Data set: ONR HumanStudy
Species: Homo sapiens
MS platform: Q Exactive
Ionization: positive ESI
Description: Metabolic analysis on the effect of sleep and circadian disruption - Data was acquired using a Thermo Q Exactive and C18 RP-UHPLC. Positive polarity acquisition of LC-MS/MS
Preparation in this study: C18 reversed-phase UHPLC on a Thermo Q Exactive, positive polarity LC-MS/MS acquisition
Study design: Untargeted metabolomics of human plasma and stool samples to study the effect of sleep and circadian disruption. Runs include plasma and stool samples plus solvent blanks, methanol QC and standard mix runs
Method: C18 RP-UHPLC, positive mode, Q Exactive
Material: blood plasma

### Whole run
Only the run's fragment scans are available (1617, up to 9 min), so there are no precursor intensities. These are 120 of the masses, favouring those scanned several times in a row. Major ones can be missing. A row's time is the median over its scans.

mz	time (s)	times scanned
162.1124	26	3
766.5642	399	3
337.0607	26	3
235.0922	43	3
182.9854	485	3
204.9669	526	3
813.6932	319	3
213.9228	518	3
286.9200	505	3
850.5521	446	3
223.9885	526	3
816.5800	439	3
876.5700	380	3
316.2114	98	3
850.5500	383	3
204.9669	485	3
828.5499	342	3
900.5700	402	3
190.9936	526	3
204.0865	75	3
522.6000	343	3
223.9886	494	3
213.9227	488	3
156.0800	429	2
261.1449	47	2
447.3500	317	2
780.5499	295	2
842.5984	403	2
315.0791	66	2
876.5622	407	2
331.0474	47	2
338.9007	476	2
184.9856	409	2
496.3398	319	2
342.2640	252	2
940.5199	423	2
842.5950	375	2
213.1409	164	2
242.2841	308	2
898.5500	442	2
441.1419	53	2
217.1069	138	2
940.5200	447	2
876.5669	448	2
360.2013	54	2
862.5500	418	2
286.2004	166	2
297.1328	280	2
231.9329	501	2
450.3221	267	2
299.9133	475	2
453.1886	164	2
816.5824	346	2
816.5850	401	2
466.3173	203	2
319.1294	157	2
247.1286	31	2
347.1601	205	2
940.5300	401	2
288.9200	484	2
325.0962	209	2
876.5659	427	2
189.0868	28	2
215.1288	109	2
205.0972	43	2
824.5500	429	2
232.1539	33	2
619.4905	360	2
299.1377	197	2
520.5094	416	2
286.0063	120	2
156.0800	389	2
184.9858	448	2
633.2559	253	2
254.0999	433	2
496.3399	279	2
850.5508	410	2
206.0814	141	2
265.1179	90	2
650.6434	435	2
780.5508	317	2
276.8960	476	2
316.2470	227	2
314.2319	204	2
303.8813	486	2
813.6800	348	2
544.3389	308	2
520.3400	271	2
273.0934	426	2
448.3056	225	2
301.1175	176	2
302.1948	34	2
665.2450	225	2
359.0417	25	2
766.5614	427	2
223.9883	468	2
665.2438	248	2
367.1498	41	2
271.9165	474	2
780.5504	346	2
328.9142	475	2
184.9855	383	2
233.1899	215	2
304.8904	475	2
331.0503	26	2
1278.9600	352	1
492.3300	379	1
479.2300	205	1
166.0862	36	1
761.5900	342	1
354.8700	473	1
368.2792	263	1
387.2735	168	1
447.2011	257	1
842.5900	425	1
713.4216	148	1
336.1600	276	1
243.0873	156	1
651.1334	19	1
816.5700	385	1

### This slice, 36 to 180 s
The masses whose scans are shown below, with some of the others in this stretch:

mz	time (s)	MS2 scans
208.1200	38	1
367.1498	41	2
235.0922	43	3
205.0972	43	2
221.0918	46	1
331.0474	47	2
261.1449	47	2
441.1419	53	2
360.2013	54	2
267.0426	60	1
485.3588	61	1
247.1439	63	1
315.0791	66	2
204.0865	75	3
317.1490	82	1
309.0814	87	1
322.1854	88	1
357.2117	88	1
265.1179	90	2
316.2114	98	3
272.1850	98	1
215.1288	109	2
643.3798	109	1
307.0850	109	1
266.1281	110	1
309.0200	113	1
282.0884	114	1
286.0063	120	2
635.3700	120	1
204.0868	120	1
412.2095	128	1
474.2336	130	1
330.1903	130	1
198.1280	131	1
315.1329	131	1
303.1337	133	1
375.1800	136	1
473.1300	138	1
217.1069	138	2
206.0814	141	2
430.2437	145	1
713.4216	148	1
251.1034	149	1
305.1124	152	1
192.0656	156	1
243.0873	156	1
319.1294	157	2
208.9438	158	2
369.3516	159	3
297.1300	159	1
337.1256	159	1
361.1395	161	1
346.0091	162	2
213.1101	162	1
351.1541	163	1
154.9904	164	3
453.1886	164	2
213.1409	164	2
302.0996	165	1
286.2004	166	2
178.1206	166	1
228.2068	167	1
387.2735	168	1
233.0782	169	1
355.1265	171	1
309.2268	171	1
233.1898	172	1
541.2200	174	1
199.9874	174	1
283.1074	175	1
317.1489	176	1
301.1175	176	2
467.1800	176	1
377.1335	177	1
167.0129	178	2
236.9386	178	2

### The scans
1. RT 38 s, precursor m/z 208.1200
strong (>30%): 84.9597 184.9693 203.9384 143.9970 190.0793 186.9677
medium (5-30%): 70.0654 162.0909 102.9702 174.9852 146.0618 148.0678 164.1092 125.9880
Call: Low-mass fragments fit 70.0654 C4H8N+.

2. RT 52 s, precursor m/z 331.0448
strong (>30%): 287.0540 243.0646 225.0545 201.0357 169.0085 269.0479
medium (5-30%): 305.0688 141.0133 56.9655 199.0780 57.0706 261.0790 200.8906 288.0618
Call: Mass differences fit CO2 to 287.0540. Low-mass fragments fit 57.0706 C4H9+.

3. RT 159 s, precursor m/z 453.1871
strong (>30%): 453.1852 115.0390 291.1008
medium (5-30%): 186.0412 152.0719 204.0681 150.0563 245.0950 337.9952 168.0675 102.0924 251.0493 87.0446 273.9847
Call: Low-mass fragments fit 115.0390 C5H7O3+, 87.0446 C4H7O2+.

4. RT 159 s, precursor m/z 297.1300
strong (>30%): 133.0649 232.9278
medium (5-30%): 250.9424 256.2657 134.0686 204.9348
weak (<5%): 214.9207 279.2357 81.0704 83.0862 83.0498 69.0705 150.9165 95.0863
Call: C13H22NaO6+; most likely C13H22O6 as [M+Na]+. No structure assigned. Another ion of the same compound would help confirm this. Estimated probability 0.85.
Fragment ions:
133.0649 = C9H9O+

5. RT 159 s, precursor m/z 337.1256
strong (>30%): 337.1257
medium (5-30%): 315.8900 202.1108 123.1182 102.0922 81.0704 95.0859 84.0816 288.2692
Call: Low-mass fragments fit 102.0922 C5H12NO+, 95.0859 C7H11+, 84.0816 C5H10N+, 81.0704 C6H9+.

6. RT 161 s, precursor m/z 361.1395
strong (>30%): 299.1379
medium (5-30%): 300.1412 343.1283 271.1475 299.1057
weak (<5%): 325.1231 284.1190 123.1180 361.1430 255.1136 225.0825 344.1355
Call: C18H21N2O6+; most likely C18H20N2O6 as [M+H]+. No structure assigned. This scan alone may not settle the call. Estimated probability 0.86.
Fragment ions:
299.1379 = C17H19N2O3+
343.1283 = C18H19N2O5+
361.1430 = precursor
Ranked candidates for C18H20N2O6 [M+H]+:
CC1=C(CCC(=O)O)C(=Cc2[nH]c(C=O)c(C)c2CCC(=O)O)NC1=O (in silico): 7%
Cc1c(-c2[nH]c(C=O)c(CCC(=O)O)c2C)[nH]c(C=O)c1CCC(=O)O (in silico): 3%
Cc1c(C=O)[nH]c(-c2[nH]c(C=O)c(C)c2CCC(=O)O)c1CCC(=O)O (in silico): 3%
other: 87%

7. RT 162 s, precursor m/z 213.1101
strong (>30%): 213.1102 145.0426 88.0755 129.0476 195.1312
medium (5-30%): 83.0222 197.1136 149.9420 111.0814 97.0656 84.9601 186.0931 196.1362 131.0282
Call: Low-mass fragments fit 88.0755 C4H10NO+.

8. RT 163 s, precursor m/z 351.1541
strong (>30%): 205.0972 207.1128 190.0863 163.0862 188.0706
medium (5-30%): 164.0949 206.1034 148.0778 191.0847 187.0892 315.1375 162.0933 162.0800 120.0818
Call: Mass differences fit C6H10O4 to 205.0972.

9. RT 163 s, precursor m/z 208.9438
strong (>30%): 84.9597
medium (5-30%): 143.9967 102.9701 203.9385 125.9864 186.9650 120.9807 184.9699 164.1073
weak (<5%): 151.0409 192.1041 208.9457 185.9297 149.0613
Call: Likely inorganic or metal-containing ion. Estimated probability 0.80.

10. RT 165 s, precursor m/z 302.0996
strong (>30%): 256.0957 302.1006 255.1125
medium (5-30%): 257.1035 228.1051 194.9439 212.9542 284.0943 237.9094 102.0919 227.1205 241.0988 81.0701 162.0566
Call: Low-mass fragments fit 102.0919 C5H12NO+, 81.0701 C6H9+.

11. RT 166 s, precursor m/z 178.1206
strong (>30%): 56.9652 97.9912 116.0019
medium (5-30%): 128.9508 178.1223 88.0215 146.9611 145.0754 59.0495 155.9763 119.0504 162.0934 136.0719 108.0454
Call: Composition C9H17NNaO+; not identified further. Another ion of the same compound would help confirm this. Much of the strong signal is not assigned to this ion.

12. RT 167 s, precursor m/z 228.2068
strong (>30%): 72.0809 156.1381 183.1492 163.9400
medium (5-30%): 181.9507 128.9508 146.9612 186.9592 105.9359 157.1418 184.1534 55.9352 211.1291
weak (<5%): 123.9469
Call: Tentative composition C12H26N3O+. This scan alone may not settle the call. Estimated probability 0.90.
Fragment ions:
72.0809 = C4H10N+
156.1381 = C9H18NO+
183.1492 = C10H19N2O+

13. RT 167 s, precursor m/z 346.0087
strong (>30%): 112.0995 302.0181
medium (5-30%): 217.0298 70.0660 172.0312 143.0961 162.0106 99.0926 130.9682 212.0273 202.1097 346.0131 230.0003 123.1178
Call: Mass differences fit CO2 to 302.0181. Low-mass fragments fit 123.1178 C9H15+, 99.0926 C5H11N2+, 70.0660 C4H8N+. Ranked ion formulas (unconfirmed): C12H13ClN3O3S2+ 0.09.

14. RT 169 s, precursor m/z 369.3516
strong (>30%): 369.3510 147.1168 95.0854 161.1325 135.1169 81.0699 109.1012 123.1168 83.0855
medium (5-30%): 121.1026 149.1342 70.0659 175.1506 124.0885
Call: Low-mass fragments fit 161.1325 C12H17+, 147.1168 C11H15+, 135.1169 C10H15+, 123.1168 C9H15+, 109.1012 C8H13+, 95.0854 C7H11+, 83.0855 C6H11+, 81.0699 C6H9+, 70.0659 C4H8N+.

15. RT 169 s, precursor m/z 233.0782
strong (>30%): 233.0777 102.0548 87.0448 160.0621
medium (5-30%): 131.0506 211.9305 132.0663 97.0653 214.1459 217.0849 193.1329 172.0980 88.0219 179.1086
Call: Tentative composition C11H14NaO4+. Another ion of the same compound would help confirm this.

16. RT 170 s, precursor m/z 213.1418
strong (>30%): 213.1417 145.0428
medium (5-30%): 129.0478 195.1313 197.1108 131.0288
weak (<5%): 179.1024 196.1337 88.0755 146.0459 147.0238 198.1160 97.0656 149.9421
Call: Mass differences fit H2O to 195.1313.

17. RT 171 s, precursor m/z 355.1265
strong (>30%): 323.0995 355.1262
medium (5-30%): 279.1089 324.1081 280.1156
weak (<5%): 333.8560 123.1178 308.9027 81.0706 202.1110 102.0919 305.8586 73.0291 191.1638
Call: C17H20N2NaO5+; most likely C17H20N2O5 as [M+Na]+. No structure assigned. Estimated probability 0.73.
Fragment ions:
279.1089 = C15H16N2NaO2+
323.0995 = C16H16N2NaO4+
324.1081 = C16H17N2NaO4+•
355.1262 = precursor

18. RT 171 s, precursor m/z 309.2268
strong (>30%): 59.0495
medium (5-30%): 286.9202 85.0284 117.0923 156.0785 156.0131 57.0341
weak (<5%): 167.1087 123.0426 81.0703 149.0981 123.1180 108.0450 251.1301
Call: C15H33O6+; most likely C15H32O6 as [M+H]+. No structure assigned. Estimated probability 0.92. Class: Organooxygen compounds. This scan alone may not settle the call.
Fragment ions:
57.0341 = C3H5O+
59.0495 = C3H7O+
85.0284 = C4H5O2+
Ranked candidates for C15H32O6 [M+H]+:
PPG (5), CC(O)COC(C)COC(C)COC(C)COC(C)CO: 26%
CC(O)COCC(C)OC(C)COCC(C)OC(C)CO: 7%
CC(O)COC(C)COCC(C)OCC(C)OCC(C)O: 3%
OCCCOCCCOCCCOCCCOCCCO: 3%
other: 61%

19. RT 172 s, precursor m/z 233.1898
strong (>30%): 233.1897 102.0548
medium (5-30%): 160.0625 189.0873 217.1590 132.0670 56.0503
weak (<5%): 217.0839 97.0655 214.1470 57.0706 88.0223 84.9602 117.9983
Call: Low-mass fragments fit 97.0655 C6H9O+, 57.0706 C4H9+.

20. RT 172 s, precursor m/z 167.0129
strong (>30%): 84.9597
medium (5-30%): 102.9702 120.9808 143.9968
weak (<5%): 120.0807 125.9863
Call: Likely inorganic or metal-containing ion. Estimated probability 0.80.

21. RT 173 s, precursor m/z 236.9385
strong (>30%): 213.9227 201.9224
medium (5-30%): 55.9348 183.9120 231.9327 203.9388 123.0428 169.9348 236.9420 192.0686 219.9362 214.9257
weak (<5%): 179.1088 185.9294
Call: Likely inorganic or metal-containing ion. Estimated probability 0.80.

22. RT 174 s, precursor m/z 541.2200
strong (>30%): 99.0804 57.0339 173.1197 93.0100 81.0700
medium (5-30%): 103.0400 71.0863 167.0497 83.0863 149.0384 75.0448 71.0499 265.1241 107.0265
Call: Low-mass fragments fit 83.0863 C6H11+, 81.0700 C6H9+, 75.0448 C3H7O2+, 71.0863 C5H11+, 71.0499 C4H7O+, 57.0339 C3H5O+.

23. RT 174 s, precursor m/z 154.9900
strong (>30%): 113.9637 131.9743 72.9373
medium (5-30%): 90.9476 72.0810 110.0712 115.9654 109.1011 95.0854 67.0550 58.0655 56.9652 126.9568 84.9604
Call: Likely iron adduct ion: FeC4H7N2O+. This scan alone may not settle the call. Estimated probability 0.92.

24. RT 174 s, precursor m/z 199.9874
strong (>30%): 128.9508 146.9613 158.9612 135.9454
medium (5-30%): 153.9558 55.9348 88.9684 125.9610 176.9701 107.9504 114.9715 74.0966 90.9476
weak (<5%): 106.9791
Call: Likely inorganic or metal-containing ion. Estimated probability 0.80.

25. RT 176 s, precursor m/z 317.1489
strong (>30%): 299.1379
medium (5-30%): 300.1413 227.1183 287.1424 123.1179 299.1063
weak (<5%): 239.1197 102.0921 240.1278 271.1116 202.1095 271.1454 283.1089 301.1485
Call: Tentative composition C17H21N2O4+. Estimated probability 0.53.
Fragment ions:
227.1183 = C14H15N2O+
299.1379 = C17H19N2O3+

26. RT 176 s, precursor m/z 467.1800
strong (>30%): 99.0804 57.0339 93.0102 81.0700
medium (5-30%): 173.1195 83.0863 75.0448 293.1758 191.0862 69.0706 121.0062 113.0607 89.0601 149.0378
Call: Low-mass fragments fit 113.0607 C6H9O2+, 89.0601 C4H9O2+, 83.0863 C6H11+, 81.0700 C6H9+, 75.0448 C3H7O2+, 69.0706 C5H9+, 57.0339 C3H5O+.

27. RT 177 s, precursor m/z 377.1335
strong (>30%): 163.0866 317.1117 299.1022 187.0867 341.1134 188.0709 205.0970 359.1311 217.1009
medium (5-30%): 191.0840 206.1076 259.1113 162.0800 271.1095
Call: Likely calcium adduct ion: CaC18H27NO3S+. Estimated probability 0.67.

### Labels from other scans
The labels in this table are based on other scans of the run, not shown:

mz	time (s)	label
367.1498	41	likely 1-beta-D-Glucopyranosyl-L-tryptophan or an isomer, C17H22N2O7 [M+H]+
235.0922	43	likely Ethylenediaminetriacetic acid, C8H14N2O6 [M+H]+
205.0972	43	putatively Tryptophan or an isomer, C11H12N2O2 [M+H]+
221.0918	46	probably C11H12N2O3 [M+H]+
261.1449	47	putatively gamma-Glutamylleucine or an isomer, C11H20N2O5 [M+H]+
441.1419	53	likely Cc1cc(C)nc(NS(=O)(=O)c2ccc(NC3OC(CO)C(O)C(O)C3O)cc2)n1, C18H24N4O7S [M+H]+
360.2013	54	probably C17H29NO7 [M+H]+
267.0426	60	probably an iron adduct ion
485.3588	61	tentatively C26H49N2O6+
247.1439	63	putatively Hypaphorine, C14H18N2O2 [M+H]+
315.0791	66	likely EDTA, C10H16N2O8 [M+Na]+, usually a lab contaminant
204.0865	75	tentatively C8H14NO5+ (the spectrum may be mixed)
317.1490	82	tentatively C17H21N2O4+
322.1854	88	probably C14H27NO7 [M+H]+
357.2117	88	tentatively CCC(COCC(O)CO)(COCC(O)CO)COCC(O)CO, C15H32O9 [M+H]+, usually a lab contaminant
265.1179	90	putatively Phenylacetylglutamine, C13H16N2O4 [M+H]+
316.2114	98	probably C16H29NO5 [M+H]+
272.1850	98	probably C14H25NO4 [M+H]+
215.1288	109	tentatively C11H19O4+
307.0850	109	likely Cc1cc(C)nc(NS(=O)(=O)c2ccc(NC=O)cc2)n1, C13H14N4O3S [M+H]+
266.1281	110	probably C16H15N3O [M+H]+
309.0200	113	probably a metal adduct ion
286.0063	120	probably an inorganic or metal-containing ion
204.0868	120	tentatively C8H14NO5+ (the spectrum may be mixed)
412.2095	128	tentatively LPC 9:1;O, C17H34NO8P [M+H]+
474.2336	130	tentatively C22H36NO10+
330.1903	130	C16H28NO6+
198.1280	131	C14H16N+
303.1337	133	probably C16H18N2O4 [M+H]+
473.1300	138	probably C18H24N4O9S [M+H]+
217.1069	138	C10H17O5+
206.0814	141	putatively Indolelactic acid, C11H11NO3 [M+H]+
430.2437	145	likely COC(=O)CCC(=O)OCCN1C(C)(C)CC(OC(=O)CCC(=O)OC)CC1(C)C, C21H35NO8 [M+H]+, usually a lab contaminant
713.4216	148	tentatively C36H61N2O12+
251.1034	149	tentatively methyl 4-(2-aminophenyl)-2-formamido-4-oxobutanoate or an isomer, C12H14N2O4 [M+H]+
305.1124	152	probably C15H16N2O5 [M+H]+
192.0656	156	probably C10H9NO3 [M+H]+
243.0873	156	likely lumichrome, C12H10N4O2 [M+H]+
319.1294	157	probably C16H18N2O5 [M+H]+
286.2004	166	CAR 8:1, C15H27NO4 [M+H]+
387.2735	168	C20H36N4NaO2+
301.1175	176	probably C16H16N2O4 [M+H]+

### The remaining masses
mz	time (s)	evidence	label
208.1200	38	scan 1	unlabelled
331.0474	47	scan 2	unlabelled
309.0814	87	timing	probably [M+2Na-H]+ of the molecule that gives 265.1179 (putatively Phenylacetylglutamine)
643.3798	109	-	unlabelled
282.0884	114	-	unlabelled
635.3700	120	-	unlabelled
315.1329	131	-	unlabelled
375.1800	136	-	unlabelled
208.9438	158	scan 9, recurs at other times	probably an inorganic or metal-containing ion (perhaps background, or a peak's tail)
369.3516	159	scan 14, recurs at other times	unlabelled (perhaps background, or a peak's tail)
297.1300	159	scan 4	probably C13H22O6 [M+Na]+
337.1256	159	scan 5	unlabelled
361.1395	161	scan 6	probably C18H20N2O6 [M+H]+
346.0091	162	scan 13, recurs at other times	unlabelled (perhaps background, or a peak's tail)
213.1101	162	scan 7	unlabelled
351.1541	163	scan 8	unlabelled
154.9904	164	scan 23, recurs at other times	probably an iron adduct ion (perhaps background, or a peak's tail)
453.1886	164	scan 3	unlabelled
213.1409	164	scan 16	unlabelled
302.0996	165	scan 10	unlabelled
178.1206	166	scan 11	probably C9H17NNaO+ (the spectrum may be mixed)
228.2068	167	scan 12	tentatively C12H26N3O+
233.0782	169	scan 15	tentatively C11H14NaO4+
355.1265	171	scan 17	probably C17H20N2O5 [M+Na]+
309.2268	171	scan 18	probably C15H32O6 [M+H]+
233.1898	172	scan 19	unlabelled
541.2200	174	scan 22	unlabelled
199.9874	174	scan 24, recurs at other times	probably an inorganic or metal-containing ion (perhaps background, or a peak's tail)
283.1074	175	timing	probably [M+H-H2O]+ of the molecule that gives 301.1175 (C16H16N2O4)
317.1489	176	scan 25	tentatively C17H21N2O4+
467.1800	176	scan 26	unlabelled
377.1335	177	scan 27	probably a calcium adduct ion
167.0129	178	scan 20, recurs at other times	probably an inorganic or metal-containing ion (perhaps background, or a peak's tail)
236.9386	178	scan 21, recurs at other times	probably an inorganic or metal-containing ion (perhaps background, or a peak's tail)

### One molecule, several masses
- At 90 s, 2 masses probably come from one molecule, putatively Phenylacetylglutamine (C13H16N2O4): 265.1179 [M+H]+ and 309.0814 [M+2Na-H]+.
- At 176 s, 2 masses probably come from one molecule, C16H16N2O4: 301.1175 [M+H]+ and 283.1074 [M+H-H2O]+.